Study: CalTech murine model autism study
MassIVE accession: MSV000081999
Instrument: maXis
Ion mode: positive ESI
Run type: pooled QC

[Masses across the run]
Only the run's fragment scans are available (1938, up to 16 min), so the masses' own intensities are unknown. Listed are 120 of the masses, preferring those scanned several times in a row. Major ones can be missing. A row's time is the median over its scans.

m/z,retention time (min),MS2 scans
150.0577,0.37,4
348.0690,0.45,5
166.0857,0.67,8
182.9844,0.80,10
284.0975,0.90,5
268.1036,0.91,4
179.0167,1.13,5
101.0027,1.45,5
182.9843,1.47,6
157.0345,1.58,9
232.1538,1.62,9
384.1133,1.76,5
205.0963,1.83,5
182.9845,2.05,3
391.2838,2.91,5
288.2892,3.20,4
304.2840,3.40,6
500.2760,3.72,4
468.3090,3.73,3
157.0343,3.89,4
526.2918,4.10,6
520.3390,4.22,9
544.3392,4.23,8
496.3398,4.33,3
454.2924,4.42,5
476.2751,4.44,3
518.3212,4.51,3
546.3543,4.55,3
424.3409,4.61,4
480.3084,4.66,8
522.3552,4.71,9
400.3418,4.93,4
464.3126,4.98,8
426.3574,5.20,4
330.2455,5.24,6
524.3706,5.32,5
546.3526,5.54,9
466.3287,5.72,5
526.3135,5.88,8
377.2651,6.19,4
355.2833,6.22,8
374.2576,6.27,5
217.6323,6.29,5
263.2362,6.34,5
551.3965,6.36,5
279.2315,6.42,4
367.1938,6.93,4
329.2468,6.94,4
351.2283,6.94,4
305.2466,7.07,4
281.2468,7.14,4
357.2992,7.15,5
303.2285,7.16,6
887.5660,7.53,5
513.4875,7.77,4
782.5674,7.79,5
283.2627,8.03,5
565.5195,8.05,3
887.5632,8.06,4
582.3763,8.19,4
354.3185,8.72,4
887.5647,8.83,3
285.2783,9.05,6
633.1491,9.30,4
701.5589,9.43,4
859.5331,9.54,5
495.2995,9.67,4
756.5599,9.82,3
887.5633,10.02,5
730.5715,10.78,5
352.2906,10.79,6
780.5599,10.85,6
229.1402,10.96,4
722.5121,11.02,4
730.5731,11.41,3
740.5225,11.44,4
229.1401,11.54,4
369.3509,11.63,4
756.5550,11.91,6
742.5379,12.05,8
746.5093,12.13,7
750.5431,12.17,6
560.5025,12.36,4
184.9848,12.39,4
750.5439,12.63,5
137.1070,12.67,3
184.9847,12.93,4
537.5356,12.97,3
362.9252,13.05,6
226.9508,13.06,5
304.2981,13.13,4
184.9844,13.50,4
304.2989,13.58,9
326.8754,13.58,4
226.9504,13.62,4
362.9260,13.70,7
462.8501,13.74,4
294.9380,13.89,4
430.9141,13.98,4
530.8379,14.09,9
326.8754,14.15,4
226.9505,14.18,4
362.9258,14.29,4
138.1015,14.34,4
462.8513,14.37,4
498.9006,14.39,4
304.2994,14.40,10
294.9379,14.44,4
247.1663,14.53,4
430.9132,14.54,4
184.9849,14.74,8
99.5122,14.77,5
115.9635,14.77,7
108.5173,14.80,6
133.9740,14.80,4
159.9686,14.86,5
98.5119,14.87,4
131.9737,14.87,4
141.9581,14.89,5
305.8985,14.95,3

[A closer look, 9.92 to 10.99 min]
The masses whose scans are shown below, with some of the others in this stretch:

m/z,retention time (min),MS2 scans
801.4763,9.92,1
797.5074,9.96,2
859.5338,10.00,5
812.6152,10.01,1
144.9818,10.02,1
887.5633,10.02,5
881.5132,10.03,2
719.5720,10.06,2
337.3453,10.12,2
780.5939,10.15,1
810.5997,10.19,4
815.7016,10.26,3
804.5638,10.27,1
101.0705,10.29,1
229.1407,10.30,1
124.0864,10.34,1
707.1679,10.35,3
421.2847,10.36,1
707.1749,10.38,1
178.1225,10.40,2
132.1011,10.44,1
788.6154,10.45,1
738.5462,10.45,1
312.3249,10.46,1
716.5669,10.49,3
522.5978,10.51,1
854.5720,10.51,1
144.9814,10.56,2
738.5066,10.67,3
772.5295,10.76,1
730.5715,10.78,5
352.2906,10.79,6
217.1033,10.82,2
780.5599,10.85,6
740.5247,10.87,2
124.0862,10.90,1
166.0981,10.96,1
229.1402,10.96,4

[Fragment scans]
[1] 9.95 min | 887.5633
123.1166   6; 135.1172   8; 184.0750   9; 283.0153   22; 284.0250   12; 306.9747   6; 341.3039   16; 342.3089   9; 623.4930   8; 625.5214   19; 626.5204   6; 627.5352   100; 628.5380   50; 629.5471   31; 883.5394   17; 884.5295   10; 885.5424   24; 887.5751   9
Likely the lipid PI 38:4 (C47H83O13P, [M+H]+).
Peaks:
- 123.1166: C9H15+
- 135.1172: C10H15+
- 283.0153: C15H8O4P+
- 341.3039: C21H41O3+
- 625.5214: C41H69O4+
- 627.5352: C41H71O4+
- 629.5471: C41H73O4+

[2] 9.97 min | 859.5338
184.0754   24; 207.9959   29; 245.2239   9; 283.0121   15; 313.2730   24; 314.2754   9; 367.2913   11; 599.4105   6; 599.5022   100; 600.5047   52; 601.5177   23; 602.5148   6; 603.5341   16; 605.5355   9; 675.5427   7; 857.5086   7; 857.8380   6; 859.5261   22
Likely formula C45H79O13P ([M+H]+, ion C45H80O13P+). Likely class: Glycerophospholipids.
Peaks:
- 245.2239: C18H29+
- 313.2730: C19H37O3+
- 599.5022: C39H67O4+
- 601.5177: C39H69O4+
- 603.5341: C39H71O4+
- 605.5355: C35H73O7+
- 859.5261: precursor

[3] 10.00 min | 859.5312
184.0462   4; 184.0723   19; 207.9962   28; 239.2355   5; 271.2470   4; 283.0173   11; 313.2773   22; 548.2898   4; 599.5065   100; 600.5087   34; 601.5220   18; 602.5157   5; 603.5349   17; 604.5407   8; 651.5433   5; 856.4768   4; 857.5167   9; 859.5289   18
Likely formula C45H79O13P ([M+H]+, ion C45H80O13P+).
Peaks:
- 239.2355: C16H31O+
- 599.5065: C39H67O4+
- 601.5220: C39H69O4+
- 603.5349: C39H71O4+
- 859.5289: precursor

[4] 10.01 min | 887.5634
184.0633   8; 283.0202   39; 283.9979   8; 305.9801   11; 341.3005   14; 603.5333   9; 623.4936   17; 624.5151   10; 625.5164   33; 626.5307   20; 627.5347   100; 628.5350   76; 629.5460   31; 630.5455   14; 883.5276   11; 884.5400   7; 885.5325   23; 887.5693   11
Likely the lipid PI 38:4 (C47H83O13P, [M+H]+).
Peaks:
- 283.0202: C8H12O9P+
- 603.5333: C39H71O4+
- 627.5347: C41H71O4+
- 887.5693: precursor

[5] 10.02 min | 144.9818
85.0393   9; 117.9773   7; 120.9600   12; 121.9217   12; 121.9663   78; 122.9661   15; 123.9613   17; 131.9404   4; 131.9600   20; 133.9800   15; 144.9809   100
Reads as inorganic or metal-containing ion.

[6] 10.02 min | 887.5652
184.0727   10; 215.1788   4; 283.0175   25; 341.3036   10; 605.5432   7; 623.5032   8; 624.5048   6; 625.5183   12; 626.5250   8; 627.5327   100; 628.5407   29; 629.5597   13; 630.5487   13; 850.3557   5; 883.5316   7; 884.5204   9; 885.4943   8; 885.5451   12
Likely the lipid PI 38:4 (C47H83O13P, [M+H]+).
Peaks:
- 215.1788: C16H23+
- 341.3036: C21H41O3+
- 627.5327: C41H71O4+

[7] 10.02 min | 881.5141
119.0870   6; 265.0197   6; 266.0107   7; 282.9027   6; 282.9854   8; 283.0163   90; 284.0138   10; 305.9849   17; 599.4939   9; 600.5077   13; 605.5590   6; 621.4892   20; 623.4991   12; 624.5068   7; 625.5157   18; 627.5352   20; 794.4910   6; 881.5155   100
Appears at about the same time as scan 2, and together they fit one molecule, C45H79O13P, as [M+H]+ there and [M+Na]+ here. Likely the lipid PI 36:4 (C45H79O13P, [M+Na]+).
Peaks:
- 605.5590: C41H74NaO+
- 881.5155: precursor

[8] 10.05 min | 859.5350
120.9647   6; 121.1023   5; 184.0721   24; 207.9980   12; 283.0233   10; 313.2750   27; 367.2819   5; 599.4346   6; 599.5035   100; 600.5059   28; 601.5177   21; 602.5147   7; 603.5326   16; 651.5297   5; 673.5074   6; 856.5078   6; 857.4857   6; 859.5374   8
Elutes with scan 7, and the two masses fit one molecule, C45H79O13P, as [M+Na]+ there and [M+H]+ here. That would make the ion C45H80O13P+.
Peaks:
- 313.2750: C19H37O3+
- 367.2819: C22H39O4+
- 599.5035: C39H67O4+
- 601.5177: C39H69O4+
- 603.5326: C39H71O4+
- 673.5074: C41H69O7+
- 859.5374: precursor

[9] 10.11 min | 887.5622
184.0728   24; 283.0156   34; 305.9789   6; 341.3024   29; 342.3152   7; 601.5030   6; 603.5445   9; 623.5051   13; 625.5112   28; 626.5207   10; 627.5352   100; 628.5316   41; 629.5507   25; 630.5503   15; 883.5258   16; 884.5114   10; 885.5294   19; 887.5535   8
Likely the lipid PI 38:4 (C47H83O13P, [M+H]+).
Peaks:
- 283.0156: C15H8O4P+
- 341.3024: C21H41O3+
- 601.5030: C35H69O7+
- 627.5352: C41H71O4+
- 629.5507: C41H73O4+
- 887.5535: precursor

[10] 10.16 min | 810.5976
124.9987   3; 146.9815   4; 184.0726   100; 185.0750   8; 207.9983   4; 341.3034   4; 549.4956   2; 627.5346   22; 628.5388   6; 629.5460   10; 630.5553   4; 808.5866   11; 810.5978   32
Likely formula C46H84NO8P ([M+H]+, ion C46H85NO8P+). Likely class: Glycerophospholipids.
Peaks:
- 184.0726: C5H15NO4P+
- 341.3034: C21H41O3+
- 627.5346: C41H71O4+
- 810.5978: precursor

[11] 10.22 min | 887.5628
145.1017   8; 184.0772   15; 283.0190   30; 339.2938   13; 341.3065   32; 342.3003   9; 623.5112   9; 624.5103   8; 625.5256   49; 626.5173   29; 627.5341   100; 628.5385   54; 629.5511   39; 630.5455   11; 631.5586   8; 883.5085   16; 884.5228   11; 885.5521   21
Likely the lipid PI 38:4 (C47H83O13P, [M+H]+).
Peaks:
- 145.1017: C11H13+
- 283.0190: C8H12O9P+
- 341.3065: C21H41O3+
- 625.5256: C38H74O4P+
- 627.5341: C41H71O4+
- 629.5511: C41H73O4+

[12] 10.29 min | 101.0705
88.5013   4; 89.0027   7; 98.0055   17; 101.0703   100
Best ion formula, uncertain: C4H9N2O+. This scan alone may not settle the call.

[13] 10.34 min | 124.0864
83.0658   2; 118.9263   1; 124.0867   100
Best ion formula, uncertain: C6H10N3+. This scan alone may not settle the call.

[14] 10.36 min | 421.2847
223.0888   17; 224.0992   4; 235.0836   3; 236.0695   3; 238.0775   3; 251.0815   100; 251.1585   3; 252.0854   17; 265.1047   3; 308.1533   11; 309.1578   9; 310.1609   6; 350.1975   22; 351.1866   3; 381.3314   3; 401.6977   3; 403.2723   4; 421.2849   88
Best ion formula, uncertain: C27H37N2O2+. This scan alone may not settle the call.
Peaks:
- 251.0815: C15H11N2O2+
- 309.1578: C19H21N2O2+
- 403.2723: C27H35N2O+ (H2O lost)
- 421.2849: precursor
Structure candidates for C27H36N2O2 [M+H]+, most likely first:
- 1-(2-ethylhexylamino)-4-(pentylamino)anthracene-9,10-dione, CCCCCNc1ccc(NCC(CC)CCCC)c2c1C(=O)c1ccccc1C2=O, p=0.09
- CCCCC(CC)CNc1ccc(NCCC(C)C)c2c1C(=O)c1ccccc1C2=O, p=0.05
- something else, p=0.86

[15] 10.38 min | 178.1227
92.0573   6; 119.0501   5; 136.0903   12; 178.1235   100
Best ion formula, uncertain: C11H16NO+.

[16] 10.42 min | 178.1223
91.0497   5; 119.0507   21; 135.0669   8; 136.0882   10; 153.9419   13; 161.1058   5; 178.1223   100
Likely formula C11H15NO ([M+H]+, ion C11H16NO+).

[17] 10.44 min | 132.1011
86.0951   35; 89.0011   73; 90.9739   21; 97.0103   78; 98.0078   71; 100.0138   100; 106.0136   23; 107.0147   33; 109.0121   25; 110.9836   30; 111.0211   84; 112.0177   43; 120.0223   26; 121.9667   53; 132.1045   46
Ion formula C6H14NO2+; adduct and structure open. This scan alone may not settle the call. Some main peaks are unassigned, so the spectrum may be mixed.

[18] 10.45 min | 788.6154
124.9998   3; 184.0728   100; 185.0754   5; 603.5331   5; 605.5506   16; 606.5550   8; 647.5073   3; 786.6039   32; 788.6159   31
Lipid: PC 36:1 (C44H86NO8P, [M+H]+).
Peaks:
- 184.0728: C5H15NO4P+
- 603.5331: C39H71O4+
- 605.5506: C39H73O4+
- 788.6159: precursor

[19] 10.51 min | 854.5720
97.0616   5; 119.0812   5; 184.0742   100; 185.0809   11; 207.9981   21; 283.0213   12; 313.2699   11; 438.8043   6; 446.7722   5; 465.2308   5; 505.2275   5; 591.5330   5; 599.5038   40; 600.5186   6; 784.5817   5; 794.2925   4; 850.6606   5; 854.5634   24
phosphatidylcholine; PC 42:10; C50H80NO8P; [M+H]+. Only the total of carbons and double bonds is known.
Peaks:
- 185.0809: C9H13O4+
- 591.5330: C38H71O4+
- 599.5038: C39H67O4+
- 854.5634: precursor

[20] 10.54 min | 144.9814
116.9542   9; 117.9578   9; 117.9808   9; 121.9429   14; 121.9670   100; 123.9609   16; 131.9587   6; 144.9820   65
Reads as inorganic or metal-containing ion.

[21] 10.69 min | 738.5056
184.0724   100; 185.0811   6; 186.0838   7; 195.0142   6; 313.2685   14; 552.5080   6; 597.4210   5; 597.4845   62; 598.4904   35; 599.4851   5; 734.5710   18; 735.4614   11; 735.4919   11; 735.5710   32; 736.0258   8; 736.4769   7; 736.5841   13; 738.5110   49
Ion formula C41H73NO8P+; adduct and structure open.

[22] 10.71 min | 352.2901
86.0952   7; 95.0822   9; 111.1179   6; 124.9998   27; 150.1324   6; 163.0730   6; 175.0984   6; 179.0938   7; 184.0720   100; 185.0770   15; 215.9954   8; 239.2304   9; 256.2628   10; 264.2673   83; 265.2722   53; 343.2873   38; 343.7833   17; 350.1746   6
By mass alone: 111.1179 C8H15+, 86.0952 C5H12N+.

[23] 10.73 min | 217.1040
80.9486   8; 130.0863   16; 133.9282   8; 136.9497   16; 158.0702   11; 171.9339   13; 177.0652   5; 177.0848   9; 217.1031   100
Reads as inorganic or metal-containing ion. This scan alone may not settle the call.

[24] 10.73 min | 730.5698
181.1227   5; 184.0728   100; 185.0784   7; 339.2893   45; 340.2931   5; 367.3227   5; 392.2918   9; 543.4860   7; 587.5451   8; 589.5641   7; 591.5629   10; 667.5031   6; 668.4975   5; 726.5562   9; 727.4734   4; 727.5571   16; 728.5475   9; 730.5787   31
Ion formula C41H81NO7P+; adduct and structure open. This scan alone may not settle the call.
Peaks:
- 181.1227: C11H17O2+
- 184.0728: C5H15NO4P+
- 339.2893: C21H39O3+
- 543.4860: C33H68O3P+
- 589.5641: C36H78O3P+
- 667.5031: C39H72O6P+
- 668.4975: C38H71NO6P+
- 730.5787: precursor

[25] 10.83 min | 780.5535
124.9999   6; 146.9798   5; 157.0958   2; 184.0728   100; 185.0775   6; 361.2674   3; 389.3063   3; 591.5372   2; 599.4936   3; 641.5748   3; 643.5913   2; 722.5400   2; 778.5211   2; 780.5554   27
Likely formula C44H78NO8P ([M+H]+, ion C44H79NO8P+). Likely class: Glycerophospholipids. This scan alone may not settle the call.
Peaks:
- 124.9999: C2H6O4P+
- 184.0728: C5H15NO4P+
- 780.5554: precursor

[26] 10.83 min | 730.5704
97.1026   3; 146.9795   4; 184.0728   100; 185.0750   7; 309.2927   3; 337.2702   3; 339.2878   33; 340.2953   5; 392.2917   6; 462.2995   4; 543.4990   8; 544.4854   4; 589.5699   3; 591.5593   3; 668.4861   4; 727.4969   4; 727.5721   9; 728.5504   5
Best ion formula, uncertain: C41H81NO7P+.
Peaks:
- 184.0728: C5H15NO4P+
- 339.2878: C21H39O3+
- 462.2995: C23H45NO6P+
- 544.4854: C32H67NO3P+

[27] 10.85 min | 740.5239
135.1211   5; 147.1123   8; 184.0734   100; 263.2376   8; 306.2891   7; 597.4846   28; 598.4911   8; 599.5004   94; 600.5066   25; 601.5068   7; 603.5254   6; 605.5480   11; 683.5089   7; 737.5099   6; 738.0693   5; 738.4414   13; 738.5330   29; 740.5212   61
Ion formula C41H75NO8P+; adduct and structure open. Likely class: Glycerophospholipids.
Peaks:
- 184.0734: C5H15NO4P+
- 263.2376: C18H31O+
- 598.4911: C35H69NO4P+
- 599.5004: C39H67O4+
- 605.5480: C39H73O4+
- 740.5212: precursor

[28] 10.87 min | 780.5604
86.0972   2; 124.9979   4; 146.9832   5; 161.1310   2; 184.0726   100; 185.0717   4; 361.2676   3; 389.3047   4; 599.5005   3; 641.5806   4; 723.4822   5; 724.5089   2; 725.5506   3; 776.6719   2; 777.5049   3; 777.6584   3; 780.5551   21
Likely formula C44H78NO8P ([M+H]+, ion C44H79NO8P+).
Peaks:
- 146.9832: C4H4O4P+
- 184.0726: C5H15NO4P+
- 780.5551: precursor

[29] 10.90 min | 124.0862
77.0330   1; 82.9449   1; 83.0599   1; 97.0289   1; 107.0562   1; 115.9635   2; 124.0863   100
Best ion formula, uncertain: C6H10N3+.

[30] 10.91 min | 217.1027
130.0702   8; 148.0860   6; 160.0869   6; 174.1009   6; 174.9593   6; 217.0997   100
Reads as inorganic or metal-containing ion. This scan alone may not settle the call.

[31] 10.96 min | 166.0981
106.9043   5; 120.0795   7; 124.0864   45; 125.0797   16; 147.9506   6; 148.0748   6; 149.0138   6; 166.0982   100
Ion formula C8H12N3O+; adduct and structure open. This scan alone may not settle the call.

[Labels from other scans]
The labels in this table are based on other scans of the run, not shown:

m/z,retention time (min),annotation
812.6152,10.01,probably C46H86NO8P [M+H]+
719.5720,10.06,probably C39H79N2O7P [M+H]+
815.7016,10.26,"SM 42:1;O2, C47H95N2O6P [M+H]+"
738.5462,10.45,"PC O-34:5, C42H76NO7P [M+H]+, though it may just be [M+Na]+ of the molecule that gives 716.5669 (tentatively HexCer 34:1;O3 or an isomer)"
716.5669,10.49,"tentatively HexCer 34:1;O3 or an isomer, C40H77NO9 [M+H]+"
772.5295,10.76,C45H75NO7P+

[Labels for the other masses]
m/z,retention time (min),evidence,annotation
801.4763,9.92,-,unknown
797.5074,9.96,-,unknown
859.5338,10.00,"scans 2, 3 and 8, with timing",probably [M+H]+ of the molecule that gives 881.5132 (likely PI 36:4)
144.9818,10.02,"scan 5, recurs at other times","probably an inorganic or metal-containing ion (perhaps background, or a peak's tail)"
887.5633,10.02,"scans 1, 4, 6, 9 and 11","likely PI 38:4, C47H83O13P [M+H]+"
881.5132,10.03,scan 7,"likely PI 36:4, C45H79O13P [M+Na]+"
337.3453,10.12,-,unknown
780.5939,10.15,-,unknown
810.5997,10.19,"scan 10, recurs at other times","probably C46H84NO8P [M+H]+ (perhaps background, or a peak's tail)"
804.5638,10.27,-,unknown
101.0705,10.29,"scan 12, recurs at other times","tentatively C4H9N2O+ (perhaps background, or a peak's tail)"
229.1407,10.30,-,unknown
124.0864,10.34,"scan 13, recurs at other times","tentatively C6H10N3+ (perhaps background, or a peak's tail)"
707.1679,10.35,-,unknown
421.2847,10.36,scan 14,tentatively C27H37N2O2+
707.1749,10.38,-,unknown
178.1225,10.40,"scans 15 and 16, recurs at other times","probably C11H15NO [M+H]+ (perhaps background, or a peak's tail)"
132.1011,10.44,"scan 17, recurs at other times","probably C6H14NO2+ (the spectrum may be mixed) (perhaps background, or a peak's tail)"
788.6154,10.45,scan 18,"PC 36:1, C44H86NO8P [M+H]+"
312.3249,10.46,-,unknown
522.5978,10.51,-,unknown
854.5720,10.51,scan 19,"PC 42:10, C50H80NO8P [M+H]+"
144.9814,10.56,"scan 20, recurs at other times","probably an inorganic or metal-containing ion (perhaps background, or a peak's tail)"
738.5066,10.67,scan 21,probably C41H73NO8P+
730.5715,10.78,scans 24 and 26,probably C41H81NO7P+
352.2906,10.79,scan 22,unknown
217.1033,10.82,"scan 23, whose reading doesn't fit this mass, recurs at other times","unknown (perhaps background, or a peak's tail)"
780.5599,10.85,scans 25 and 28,probably C44H78NO8P [M+H]+
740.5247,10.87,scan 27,C41H75NO8P+
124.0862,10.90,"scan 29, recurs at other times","tentatively C6H10N3+ (perhaps background, or a peak's tail)"
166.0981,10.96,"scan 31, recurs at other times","probably C8H12N3O+ (perhaps background, or a peak's tail)"
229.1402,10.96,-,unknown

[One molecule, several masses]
- At 10.03 min, 2 masses probably come from one molecule, likely PI 36:4 (C45H79O13P): 881.5132 [M+Na]+ and 859.5338 [M+H]+.